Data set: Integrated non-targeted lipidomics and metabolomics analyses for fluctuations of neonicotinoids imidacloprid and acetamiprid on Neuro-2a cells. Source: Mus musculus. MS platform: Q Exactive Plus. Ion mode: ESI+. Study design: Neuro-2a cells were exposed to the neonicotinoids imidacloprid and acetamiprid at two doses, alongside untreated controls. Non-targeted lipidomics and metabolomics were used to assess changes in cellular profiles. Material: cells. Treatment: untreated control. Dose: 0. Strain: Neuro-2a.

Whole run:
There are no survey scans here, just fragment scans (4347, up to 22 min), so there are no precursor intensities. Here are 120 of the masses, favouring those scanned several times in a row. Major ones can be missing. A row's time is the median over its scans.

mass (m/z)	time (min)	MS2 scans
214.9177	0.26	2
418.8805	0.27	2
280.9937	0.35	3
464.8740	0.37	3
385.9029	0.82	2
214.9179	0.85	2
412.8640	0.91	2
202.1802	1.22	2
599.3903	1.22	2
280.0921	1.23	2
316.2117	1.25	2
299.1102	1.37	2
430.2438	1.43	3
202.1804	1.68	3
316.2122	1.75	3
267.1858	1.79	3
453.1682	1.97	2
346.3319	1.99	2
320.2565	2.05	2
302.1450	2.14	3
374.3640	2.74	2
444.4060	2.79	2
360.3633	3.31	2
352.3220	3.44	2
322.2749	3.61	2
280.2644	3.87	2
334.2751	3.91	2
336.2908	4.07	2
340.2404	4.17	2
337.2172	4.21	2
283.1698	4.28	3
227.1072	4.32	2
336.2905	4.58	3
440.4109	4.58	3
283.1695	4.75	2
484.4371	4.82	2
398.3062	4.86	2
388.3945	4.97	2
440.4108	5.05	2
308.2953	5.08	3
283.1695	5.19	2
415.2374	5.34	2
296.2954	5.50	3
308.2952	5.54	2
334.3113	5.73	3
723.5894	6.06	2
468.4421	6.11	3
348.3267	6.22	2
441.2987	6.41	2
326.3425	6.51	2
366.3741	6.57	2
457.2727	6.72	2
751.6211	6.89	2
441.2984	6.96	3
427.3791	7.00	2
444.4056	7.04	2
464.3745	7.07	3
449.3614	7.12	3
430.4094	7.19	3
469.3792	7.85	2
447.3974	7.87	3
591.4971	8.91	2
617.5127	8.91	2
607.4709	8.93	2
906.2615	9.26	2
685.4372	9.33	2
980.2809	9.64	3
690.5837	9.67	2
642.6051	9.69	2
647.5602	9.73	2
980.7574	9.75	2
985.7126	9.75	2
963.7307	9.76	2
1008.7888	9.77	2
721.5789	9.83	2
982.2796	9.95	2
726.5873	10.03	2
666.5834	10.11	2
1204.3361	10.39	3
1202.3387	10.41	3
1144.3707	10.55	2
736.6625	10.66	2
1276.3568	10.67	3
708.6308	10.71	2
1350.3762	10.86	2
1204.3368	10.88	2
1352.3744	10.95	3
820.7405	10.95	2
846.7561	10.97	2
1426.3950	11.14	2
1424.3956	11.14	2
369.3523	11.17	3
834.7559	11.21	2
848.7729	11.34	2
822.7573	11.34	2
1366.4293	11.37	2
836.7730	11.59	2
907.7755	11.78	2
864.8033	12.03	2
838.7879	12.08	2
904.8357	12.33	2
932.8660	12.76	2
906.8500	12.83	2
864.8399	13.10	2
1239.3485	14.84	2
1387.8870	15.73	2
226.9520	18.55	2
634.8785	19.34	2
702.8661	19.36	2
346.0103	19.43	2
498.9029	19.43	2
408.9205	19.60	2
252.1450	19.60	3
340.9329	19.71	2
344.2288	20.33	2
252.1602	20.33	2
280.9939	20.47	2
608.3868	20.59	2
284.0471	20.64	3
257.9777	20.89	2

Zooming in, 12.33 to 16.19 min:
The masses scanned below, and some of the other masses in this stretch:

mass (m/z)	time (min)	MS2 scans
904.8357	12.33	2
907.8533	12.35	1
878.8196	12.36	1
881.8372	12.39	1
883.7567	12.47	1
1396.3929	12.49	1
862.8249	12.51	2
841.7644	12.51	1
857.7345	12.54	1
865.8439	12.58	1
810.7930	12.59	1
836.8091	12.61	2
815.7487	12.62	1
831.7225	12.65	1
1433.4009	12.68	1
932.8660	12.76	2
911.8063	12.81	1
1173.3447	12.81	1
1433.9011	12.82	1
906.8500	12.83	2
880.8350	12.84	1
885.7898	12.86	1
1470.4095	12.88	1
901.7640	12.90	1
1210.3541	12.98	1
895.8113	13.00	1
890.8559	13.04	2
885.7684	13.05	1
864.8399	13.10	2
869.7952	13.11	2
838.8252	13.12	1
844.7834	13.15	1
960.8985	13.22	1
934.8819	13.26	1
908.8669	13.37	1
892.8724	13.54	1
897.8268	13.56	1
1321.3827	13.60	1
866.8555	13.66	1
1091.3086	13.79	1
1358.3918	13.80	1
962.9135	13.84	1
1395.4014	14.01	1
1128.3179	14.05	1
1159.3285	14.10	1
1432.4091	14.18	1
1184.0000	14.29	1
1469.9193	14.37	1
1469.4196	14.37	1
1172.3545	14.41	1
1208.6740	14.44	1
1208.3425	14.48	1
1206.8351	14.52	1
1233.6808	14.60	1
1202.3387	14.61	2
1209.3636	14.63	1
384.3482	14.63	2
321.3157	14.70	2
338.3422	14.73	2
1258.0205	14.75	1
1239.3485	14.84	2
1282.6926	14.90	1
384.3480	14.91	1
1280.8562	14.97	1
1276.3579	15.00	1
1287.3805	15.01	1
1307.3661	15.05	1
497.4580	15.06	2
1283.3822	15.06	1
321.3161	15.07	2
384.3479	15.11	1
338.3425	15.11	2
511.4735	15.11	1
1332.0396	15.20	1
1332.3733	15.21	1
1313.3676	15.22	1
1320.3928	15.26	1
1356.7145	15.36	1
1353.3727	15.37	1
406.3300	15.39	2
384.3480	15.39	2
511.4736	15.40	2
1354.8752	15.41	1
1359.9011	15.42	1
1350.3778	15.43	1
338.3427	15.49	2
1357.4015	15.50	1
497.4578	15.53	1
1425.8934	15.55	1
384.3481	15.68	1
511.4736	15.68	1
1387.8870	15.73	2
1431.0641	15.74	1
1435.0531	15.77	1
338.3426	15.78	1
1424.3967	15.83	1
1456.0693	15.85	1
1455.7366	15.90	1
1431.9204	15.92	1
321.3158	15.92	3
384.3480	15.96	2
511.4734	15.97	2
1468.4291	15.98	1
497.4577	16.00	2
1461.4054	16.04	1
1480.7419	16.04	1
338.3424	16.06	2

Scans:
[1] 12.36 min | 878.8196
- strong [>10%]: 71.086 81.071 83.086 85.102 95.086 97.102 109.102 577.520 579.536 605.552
[M+NH4]+ of TG 52:1, C55H104O6 (rule-based lipid annotation). Sum composition; the individual chains are not resolved.
Peaks: 605.552 C39H73O4+ | 579.536 C37H71O4+ | 577.520 C37H69O4+ | 109.102 C8H13+ | 97.102 C7H13+ | 95.086 C7H11+ | 85.102 C6H13+ | 83.086 C6H11+ | 81.071 C6H9+ | 71.086 C5H11+

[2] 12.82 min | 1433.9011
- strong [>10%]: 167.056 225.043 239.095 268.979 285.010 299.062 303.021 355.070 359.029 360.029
Likely siloxane background ion. (p = 0.95)

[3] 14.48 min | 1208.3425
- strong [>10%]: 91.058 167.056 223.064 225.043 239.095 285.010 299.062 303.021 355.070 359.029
Likely siloxane background ion. (p = 0.95)

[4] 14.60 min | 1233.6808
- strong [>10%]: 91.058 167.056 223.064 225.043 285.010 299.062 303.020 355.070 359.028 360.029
Likely siloxane background ion. (p = 0.95)

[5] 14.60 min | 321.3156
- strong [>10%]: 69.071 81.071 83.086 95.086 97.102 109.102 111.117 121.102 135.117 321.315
The ion is C22H41O+. (p = 1.00). Likely class: Fatty Acyls.
Peaks: 321.315 C22H41O+ precursor | 135.117 C10H15+ | 121.102 C9H13+ | 111.117 C8H15+ | 109.102 C8H13+ | 97.102 C7H13+ | 95.086 C7H11+ | 83.086 C6H11+ | 81.071 C6H9+ | 69.071 C5H9+

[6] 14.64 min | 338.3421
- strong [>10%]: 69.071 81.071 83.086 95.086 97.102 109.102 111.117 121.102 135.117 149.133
The ion is C22H44NO+. (p = 1.00). Likely class: Fatty Acyls.
Peaks: 149.133 C11H17+ | 135.117 C10H15+ | 121.102 C9H13+ | 111.117 C8H15+ | 109.102 C8H13+ | 97.102 C7H13+ | 95.086 C7H11+ | 83.086 C6H11+ | 81.071 C6H9+ | 69.071 C5H9+

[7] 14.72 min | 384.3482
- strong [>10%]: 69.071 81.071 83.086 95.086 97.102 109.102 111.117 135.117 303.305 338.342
Ion C23H46NO3+, likely [M+H]+ of C23H45NO3; structure open. (p = 0.97).
Peaks: 135.117 C10H15+ | 111.117 C8H15+ | 109.102 C8H13+ | 97.102 C7H13+ | 95.086 C7H11+ | 83.086 C6H11+ | 81.071 C6H9+ | 69.071 C5H9+

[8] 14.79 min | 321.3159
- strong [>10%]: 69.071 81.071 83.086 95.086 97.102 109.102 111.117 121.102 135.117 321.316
The ion is C22H41O+. (p = 0.99).
Peaks: 321.316 C22H41O+ precursor | 135.117 C10H15+ | 121.102 C9H13+ | 111.117 C8H15+ | 109.102 C8H13+ | 97.102 C7H13+ | 95.086 C7H11+ | 83.086 C6H11+ | 81.071 C6H9+ | 69.071 C5H9+

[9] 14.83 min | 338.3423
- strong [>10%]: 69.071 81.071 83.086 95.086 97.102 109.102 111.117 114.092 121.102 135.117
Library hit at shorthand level: FA 22:1 amide | C22H43NO | [M+H]+. Double-bond position and branching are not determined. Compound class: fatty acid amide.
Peaks: 135.117 C10H15+ | 121.102 C9H13+ | 114.092 C6H12NO+ | 111.117 C8H15+ | 109.102 C8H13+ | 97.102 C7H13+ | 95.086 C7H11+ | 83.086 C6H11+ | 81.071 C6H9+ | 69.071 C5H9+

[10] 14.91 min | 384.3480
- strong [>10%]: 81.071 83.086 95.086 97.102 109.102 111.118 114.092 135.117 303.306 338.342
Ion C23H46NO3+, likely [M+H]+ of C23H45NO3; structure open. (p = 0.97).
Peaks: 338.342 C22H44NO+ (loss of CH2O2) | 303.306 C22H39+ | 135.117 C10H15+ | 114.092 C6H12NO+ | 111.118 C8H15+ | 109.102 C8H13+ | 97.102 C7H13+ | 95.086 C7H11+ | 83.086 C6H11+ | 81.071 C6H9+

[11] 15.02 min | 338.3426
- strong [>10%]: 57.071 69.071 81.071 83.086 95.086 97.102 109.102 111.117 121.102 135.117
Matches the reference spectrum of FA 22:1 amide: C22H43NO, ion [M+H]+. Class: fatty acid amide.
Peaks: 135.117 C10H15+ | 121.102 C9H13+ | 111.117 C8H15+ | 109.102 C8H13+ | 97.102 C7H13+ | 95.086 C7H11+ | 83.086 C6H11+ | 81.071 C6H9+ | 69.071 C5H9+ | 57.071 C4H9+

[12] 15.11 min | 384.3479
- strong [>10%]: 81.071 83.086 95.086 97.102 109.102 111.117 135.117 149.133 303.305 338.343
The ion is C23H46NO3+. (p = 0.99).
Peaks: 338.343 C22H44NO+ (loss of CH2O2) | 303.305 C22H39+ | 149.133 C11H17+ | 135.117 C10H15+ | 111.117 C8H15+ | 109.102 C8H13+ | 97.102 C7H13+ | 95.086 C7H11+ | 83.086 C6H11+ | 81.071 C6H9+

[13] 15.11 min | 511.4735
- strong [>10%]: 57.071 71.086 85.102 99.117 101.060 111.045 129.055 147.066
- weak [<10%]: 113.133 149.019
The ion is C32H63O4+. (p = 0.98). Likely class: Fatty Acyls.
Peaks: 147.066 C6H11O4+ | 129.055 C6H9O3+ | 113.133 C8H17+ | 111.045 C6H7O2+ | 101.060 C5H9O2+ | 99.117 C7H15+ | 85.102 C6H13+ | 71.086 C5H11+ | 57.071 C4H9+

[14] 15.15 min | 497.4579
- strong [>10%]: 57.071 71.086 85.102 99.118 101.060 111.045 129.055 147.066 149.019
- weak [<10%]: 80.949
Ion C31H61O4+; neutral C31H60O4, RDBE 2; structure open.
Peaks: 147.066 C6H11O4+ | 129.055 C6H9O3+ | 111.045 C6H7O2+ | 101.060 C5H9O2+ | 99.118 C7H15+ | 85.102 C6H13+ | 71.086 C5H11+ | 57.071 C4H9+

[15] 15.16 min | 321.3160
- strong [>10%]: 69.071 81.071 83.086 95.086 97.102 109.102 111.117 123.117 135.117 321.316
The ion is C22H41O+. (p = 1.00).
Peaks: 321.316 C22H41O+ precursor | 135.117 C10H15+ | 111.117 C8H15+ | 109.102 C8H13+ | 97.102 C7H13+ | 95.086 C7H11+ | 83.086 C6H11+ | 81.071 C6H9+ | 69.071 C5H9+

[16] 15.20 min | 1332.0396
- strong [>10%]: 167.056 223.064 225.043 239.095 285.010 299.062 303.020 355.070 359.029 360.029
Likely siloxane background ion. (p = 0.95)

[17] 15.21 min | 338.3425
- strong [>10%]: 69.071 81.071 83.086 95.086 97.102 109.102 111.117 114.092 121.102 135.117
The ion is C22H44NO+. (p = 1.00). Likely class: Fatty Acyls.
Peaks: 135.117 C10H15+ | 121.102 C9H13+ | 114.092 C6H12NO+ | 111.117 C8H15+ | 109.102 C8H13+ | 97.102 C7H13+ | 95.086 C7H11+ | 83.086 C6H11+ | 81.071 C6H9+ | 69.071 C5H9+

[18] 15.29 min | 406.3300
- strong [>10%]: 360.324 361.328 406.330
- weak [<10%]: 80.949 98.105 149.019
The ion is C23H45NNaO3+. Another ion of the same compound would help confirm this. (p = 0.97).
Peaks: 406.330 C23H45NNaO3+ precursor | 360.324 C22H43NNaO+ (loss of CH2O2)

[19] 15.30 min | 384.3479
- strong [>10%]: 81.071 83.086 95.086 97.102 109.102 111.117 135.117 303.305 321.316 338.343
Ion C23H46NO3+, likely [M+H]+ of C23H45NO3; structure open. (p = 0.97).
Peaks: 338.343 C22H44NO+ (loss of CH2O2) | 321.316 C22H41O+ (loss of CH5NO2) | 303.305 C22H39+ | 135.117 C10H15+ | 111.117 C8H15+ | 109.102 C8H13+ | 97.102 C7H13+ | 95.086 C7H11+ | 83.086 C6H11+ | 81.071 C6H9+

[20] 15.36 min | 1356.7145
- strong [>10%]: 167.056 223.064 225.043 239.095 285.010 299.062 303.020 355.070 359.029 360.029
Likely siloxane background ion. (p = 0.95)

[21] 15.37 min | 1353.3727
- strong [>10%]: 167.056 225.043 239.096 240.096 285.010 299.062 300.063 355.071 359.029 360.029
Likely siloxane background ion. (p = 0.95)

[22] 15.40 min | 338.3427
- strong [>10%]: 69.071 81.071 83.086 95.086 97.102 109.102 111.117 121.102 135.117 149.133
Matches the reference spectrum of FA 22:1 amide: C22H43NO, ion [M+H]+.
Peaks: 149.133 C11H17+ | 135.117 C10H15+ | 121.102 C9H13+ | 111.117 C8H15+ | 109.102 C8H13+ | 97.102 C7H13+ | 95.086 C7H11+ | 83.086 C6H11+ | 81.071 C6H9+ | 69.071 C5H9+

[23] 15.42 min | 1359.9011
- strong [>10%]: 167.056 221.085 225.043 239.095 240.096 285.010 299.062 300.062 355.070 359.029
Likely siloxane background ion. (p = 0.95)

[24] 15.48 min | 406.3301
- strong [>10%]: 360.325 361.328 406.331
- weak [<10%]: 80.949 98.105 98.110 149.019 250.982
The ion is C23H45NNaO3+. Another ion of the same compound would help confirm this. (p = 0.96).
Peaks: 406.331 C23H45NNaO3+ precursor | 360.325 C22H43NNaO+ (loss of CH2O2)

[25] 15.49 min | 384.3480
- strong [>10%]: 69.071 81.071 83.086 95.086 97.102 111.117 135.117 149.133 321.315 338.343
Ion C23H46NO3+, likely [M+H]+ of C23H45NO3; structure open. (p = 0.97).
Peaks: 338.343 C22H44NO+ (loss of CH2O2) | 149.133 C11H17+ | 135.117 C10H15+ | 111.117 C8H15+ | 97.102 C7H13+ | 95.086 C7H11+ | 83.086 C6H11+ | 81.071 C6H9+ | 69.071 C5H9+

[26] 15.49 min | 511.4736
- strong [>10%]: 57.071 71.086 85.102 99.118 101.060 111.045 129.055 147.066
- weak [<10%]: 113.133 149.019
The ion is C32H63O4+. (p = 0.98). Likely class: Fatty Acyls.
Peaks: 147.066 C6H11O4+ | 129.055 C6H9O3+ | 113.133 C8H17+ | 111.045 C6H7O2+ | 101.060 C5H9O2+ | 99.118 C7H15+ | 85.102 C6H13+ | 71.086 C5H11+ | 57.071 C4H9+

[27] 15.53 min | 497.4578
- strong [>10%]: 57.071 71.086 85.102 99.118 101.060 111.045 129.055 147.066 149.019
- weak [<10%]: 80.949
Formula C31H60O4 ([M+H]+), rings plus double bonds: 2. No structure assigned.
Peaks: 147.066 C6H11O4+ | 129.055 C6H9O3+ | 111.045 C6H7O2+ | 101.060 C5H9O2+ | 99.118 C7H15+ | 85.102 C6H13+ | 71.086 C5H11+ | 57.071 C4H9+

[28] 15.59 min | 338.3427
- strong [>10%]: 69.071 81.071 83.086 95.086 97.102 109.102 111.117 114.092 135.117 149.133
[M+H]+ of FA 22:1 amide, C22H43NO; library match, given at the level the spectrum supports. Belongs to fatty acid amide.
Peaks: 149.133 C11H17+ | 135.117 C10H15+ | 114.092 C6H12NO+ | 111.117 C8H15+ | 109.102 C8H13+ | 97.102 C7H13+ | 95.086 C7H11+ | 83.086 C6H11+ | 81.071 C6H9+ | 69.071 C5H9+

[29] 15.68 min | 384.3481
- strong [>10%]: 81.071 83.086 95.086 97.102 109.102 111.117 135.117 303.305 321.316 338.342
Ion C23H46NO3+, likely [M+H]+ of C23H45NO3; structure open. (p = 0.97).
Peaks: 321.316 C22H41O+ (loss of CH5NO2) | 303.305 C22H39+ | 135.117 C10H15+ | 111.117 C8H15+ | 109.102 C8H13+ | 97.102 C7H13+ | 95.086 C7H11+ | 83.086 C6H11+ | 81.071 C6H9+

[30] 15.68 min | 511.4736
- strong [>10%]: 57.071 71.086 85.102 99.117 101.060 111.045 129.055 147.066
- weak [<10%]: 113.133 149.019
The ion is C32H63O4+. (p = 0.98). Likely class: Fatty Acyls.
Peaks: 147.066 C6H11O4+ | 129.055 C6H9O3+ | 113.133 C8H17+ | 111.045 C6H7O2+ | 101.060 C5H9O2+ | 99.117 C7H15+ | 85.102 C6H13+ | 71.086 C5H11+ | 57.071 C4H9+

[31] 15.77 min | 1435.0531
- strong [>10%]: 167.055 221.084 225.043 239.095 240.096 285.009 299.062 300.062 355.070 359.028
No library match. No formula scored well.

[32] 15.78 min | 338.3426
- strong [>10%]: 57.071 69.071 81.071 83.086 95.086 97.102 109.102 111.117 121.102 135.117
FA 22:1 amide, C22H43NO, [M+H]+ (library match).
Peaks: 135.117 C10H15+ | 121.102 C9H13+ | 111.117 C8H15+ | 109.102 C8H13+ | 97.102 C7H13+ | 95.086 C7H11+ | 83.086 C6H11+ | 81.071 C6H9+ | 69.071 C5H9+ | 57.071 C4H9+

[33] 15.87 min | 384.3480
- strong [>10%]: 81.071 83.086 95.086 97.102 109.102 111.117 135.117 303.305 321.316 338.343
Ion C23H46NO3+, likely [M+H]+ of C23H45NO3; structure open. (p = 0.95).
Peaks: 338.343 C22H44NO+ (loss of CH2O2) | 321.316 C22H41O+ (loss of CH5NO2) | 303.305 C22H39+ | 135.117 C10H15+ | 111.117 C8H15+ | 109.102 C8H13+ | 97.102 C7H13+ | 95.086 C7H11+ | 83.086 C6H11+ | 81.071 C6H9+
Possible structures for C23H45NO3 [M+H]+ (probability): 14% 23-amino-23-oxotricosanoic acid, NC(=O)CCCCCCCCCCCCCCCCCCCCCC(=O)O | 86% none of these

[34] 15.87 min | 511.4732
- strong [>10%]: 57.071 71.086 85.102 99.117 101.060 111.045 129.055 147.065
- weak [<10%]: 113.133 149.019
The ion is C32H63O4+. (p = 0.98). Likely class: Fatty Acyls.
Peaks: 147.065 C6H11O4+ | 129.055 C6H9O3+ | 113.133 C8H17+ | 111.045 C6H7O2+ | 101.060 C5H9O2+ | 99.117 C7H15+ | 85.102 C6H13+ | 71.086 C5H11+ | 57.071 C4H9+

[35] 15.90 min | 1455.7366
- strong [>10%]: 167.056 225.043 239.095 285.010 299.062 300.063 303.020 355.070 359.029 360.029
Likely siloxane background ion. (p = 0.95)

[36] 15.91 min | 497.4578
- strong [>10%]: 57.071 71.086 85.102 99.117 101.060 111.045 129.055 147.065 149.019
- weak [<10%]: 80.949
Level 4: C31H60O4 | [M+H]+.
Peaks: 147.065 C6H11O4+ | 129.055 C6H9O3+ | 111.045 C6H7O2+ | 101.060 C5H9O2+ | 99.117 C7H15+ | 85.102 C6H13+ | 71.086 C5H11+ | 57.071 C4H9+

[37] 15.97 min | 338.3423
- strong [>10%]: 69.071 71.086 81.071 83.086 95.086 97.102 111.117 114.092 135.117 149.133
The ion is C22H44NO+. (p = 0.99). Likely class: Fatty Acyls.
Peaks: 149.133 C11H17+ | 135.117 C10H15+ | 114.092 C6H12NO+ | 111.117 C8H15+ | 97.102 C7H13+ | 95.086 C7H11+ | 83.086 C6H11+ | 81.071 C6H9+ | 71.086 C5H11+ | 69.071 C5H9+

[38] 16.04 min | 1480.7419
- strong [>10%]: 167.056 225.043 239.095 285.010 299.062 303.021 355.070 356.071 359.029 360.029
Likely siloxane background ion. (p = 0.95)

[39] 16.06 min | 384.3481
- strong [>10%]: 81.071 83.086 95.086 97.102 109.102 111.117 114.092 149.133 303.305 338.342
Ion C23H46NO3+, likely [M+H]+ of C23H45NO3; structure open. (p = 0.97).
Peaks: 338.342 C22H44NO+ (loss of CH2O2) | 303.305 C22H39+ | 149.133 C11H17+ | 114.092 C6H12NO+ | 111.117 C8H15+ | 109.102 C8H13+ | 97.102 C7H13+ | 95.086 C7H11+ | 83.086 C6H11+ | 81.071 C6H9+

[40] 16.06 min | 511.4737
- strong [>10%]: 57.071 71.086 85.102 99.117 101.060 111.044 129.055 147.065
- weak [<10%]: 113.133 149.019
The ion is C32H63O4+. (p = 0.98). Likely class: Fatty Acyls.
Peaks: 147.065 C6H11O4+ | 129.055 C6H9O3+ | 113.133 C8H17+ | 111.044 C6H7O2+ | 101.060 C5H9O2+ | 99.117 C7H15+ | 85.102 C6H13+ | 71.086 C5H11+ | 57.071 C4H9+

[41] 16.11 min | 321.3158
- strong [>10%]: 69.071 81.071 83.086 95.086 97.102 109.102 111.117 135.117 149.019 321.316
The ion is C22H41O+. (p = 1.00).
Peaks: 321.316 C22H41O+ precursor | 135.117 C10H15+ | 111.117 C8H15+ | 109.102 C8H13+ | 97.102 C7H13+ | 95.086 C7H11+ | 83.086 C6H11+ | 81.071 C6H9+ | 69.071 C5H9+

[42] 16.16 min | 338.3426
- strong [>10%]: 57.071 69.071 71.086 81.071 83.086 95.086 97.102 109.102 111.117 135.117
[M+H]+ of FA 22:1 amide, C22H43NO; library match, given at the level the spectrum supports.
Peaks: 135.117 C10H15+ | 111.117 C8H15+ | 109.102 C8H13+ | 97.102 C7H13+ | 95.086 C7H11+ | 83.086 C6H11+ | 81.071 C6H9+ | 71.086 C5H11+ | 69.071 C5H9+ | 57.071 C4H9+

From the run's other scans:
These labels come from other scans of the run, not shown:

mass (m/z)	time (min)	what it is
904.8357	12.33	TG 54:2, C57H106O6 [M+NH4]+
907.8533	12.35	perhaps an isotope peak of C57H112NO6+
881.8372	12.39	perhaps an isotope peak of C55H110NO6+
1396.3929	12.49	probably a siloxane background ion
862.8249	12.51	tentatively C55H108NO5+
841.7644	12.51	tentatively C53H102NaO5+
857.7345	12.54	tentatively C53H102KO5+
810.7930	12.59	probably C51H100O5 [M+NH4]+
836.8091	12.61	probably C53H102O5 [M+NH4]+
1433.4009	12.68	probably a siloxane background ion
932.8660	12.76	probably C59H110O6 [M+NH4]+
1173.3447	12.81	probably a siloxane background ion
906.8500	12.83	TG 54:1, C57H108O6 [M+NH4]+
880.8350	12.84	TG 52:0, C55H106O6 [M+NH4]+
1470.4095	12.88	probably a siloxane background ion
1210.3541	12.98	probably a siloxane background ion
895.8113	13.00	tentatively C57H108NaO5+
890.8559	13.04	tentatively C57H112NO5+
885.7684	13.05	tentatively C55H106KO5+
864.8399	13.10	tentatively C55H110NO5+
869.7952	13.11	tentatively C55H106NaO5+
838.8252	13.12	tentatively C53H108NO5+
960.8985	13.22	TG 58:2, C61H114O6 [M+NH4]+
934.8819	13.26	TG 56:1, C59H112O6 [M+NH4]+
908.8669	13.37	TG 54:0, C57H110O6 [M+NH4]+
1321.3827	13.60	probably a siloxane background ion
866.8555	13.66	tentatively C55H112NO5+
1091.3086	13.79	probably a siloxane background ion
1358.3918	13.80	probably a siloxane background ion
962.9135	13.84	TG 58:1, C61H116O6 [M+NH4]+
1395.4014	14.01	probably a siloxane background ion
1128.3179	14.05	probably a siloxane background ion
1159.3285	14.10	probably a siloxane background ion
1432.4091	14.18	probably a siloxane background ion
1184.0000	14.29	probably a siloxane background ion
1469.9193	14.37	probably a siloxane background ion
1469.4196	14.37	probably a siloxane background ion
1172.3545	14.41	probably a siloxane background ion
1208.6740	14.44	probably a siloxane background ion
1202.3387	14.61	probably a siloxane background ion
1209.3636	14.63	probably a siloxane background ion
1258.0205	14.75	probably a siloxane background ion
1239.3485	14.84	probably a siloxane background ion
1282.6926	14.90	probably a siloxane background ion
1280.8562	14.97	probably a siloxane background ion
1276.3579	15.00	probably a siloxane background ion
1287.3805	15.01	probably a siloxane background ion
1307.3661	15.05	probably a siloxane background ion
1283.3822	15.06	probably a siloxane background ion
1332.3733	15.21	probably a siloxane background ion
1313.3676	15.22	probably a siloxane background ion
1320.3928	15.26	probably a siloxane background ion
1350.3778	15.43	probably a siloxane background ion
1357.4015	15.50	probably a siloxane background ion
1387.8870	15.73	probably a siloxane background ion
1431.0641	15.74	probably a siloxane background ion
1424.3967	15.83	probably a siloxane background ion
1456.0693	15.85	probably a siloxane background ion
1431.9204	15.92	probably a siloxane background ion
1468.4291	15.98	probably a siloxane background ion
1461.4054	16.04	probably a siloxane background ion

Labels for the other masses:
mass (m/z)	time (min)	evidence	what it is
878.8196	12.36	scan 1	TG 52:1, C55H104O6 [M+NH4]+
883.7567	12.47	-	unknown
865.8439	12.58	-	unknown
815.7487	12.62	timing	probably [M+Na]+ of the molecule that gives 810.7930 (C51H100O5)
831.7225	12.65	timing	probably [M+K]+ of the molecule that gives 810.7930 (C51H100O5)
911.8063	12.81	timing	probably [M+Na]+ of the molecule that gives 906.8500 (TG 54:1)
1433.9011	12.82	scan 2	probably a siloxane background ion
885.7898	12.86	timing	probably [M+Na]+ of the molecule that gives 880.8350 (TG 52:0)
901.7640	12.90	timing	probably [M+K]+ of the molecule that gives 880.8350 (TG 52:0)
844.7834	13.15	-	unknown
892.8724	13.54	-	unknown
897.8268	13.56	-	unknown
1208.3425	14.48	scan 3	probably a siloxane background ion
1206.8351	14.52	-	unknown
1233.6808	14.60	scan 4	probably a siloxane background ion
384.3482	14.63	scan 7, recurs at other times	probably C23H45NO3 [M+H]+ (perhaps background, or a peak's tail)
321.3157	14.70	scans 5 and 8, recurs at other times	C22H41O+ (perhaps background, or a peak's tail)
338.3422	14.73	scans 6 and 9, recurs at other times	putatively FA 22:1 amide, C22H43NO [M+H]+, usually a lab contaminant (perhaps background, or a peak's tail)
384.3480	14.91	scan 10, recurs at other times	probably C23H45NO3 [M+H]+ (perhaps background, or a peak's tail)
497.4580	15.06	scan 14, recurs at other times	C31H61O4+ (perhaps background, or a peak's tail)
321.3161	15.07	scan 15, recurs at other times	C22H41O+ (perhaps background, or a peak's tail)
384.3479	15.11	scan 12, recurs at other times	C23H46NO3+ (perhaps background, or a peak's tail)
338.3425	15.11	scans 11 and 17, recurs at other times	putatively FA 22:1 amide, C22H43NO [M+H]+, usually a lab contaminant (perhaps background, or a peak's tail)
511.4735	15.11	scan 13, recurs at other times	C32H63O4+ (perhaps background, or a peak's tail)
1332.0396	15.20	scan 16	probably a siloxane background ion
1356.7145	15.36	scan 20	probably a siloxane background ion
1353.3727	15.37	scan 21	probably a siloxane background ion
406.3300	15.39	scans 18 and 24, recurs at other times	probably C23H45NNaO3+ (perhaps background, or a peak's tail)
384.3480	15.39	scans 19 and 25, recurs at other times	probably C23H45NO3 [M+H]+ (perhaps background, or a peak's tail)
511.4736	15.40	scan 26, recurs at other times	C32H63O4+ (perhaps background, or a peak's tail)
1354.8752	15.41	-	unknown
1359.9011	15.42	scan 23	probably a siloxane background ion
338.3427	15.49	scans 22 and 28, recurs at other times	putatively FA 22:1 amide, C22H43NO [M+H]+, usually a lab contaminant (perhaps background, or a peak's tail)
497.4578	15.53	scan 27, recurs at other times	probably C31H60O4 [M+H]+ (perhaps background, or a peak's tail)
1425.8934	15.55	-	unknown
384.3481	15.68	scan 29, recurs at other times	probably C23H45NO3 [M+H]+ (perhaps background, or a peak's tail)
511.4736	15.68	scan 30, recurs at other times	C32H63O4+ (perhaps background, or a peak's tail)
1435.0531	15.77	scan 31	unknown
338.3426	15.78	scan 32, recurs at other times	putatively FA 22:1 amide, C22H43NO [M+H]+, usually a lab contaminant (perhaps background, or a peak's tail)
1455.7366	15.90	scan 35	probably a siloxane background ion
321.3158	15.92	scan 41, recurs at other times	C22H41O+ (perhaps background, or a peak's tail)
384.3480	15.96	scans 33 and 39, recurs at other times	probably C23H45NO3 [M+H]+ (perhaps background, or a peak's tail)
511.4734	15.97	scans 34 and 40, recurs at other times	C32H63O4+ (perhaps background, or a peak's tail)
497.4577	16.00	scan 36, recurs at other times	probably C31H60O4 [M+H]+ (perhaps background, or a peak's tail)
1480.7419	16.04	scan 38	probably a siloxane background ion
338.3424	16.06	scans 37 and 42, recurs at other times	putatively FA 22:1 amide, C22H43NO [M+H]+, usually a lab contaminant (perhaps background, or a peak's tail)

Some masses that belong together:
- At 12.59 min, 3 masses probably come from one molecule, C51H100O5: 810.7930 [M+NH4]+, 815.7487 [M+Na]+ and 831.7225 [M+K]+.
- At 12.83 min, 2 masses probably come from one molecule, TG 54:1 (C57H108O6): 906.8500 [M+NH4]+ and 911.8063 [M+Na]+.
- At 12.84 min, 3 masses probably come from one molecule, TG 52:0 (C55H106O6): 880.8350 [M+NH4]+, 885.7898 [M+Na]+ and 901.7640 [M+K]+.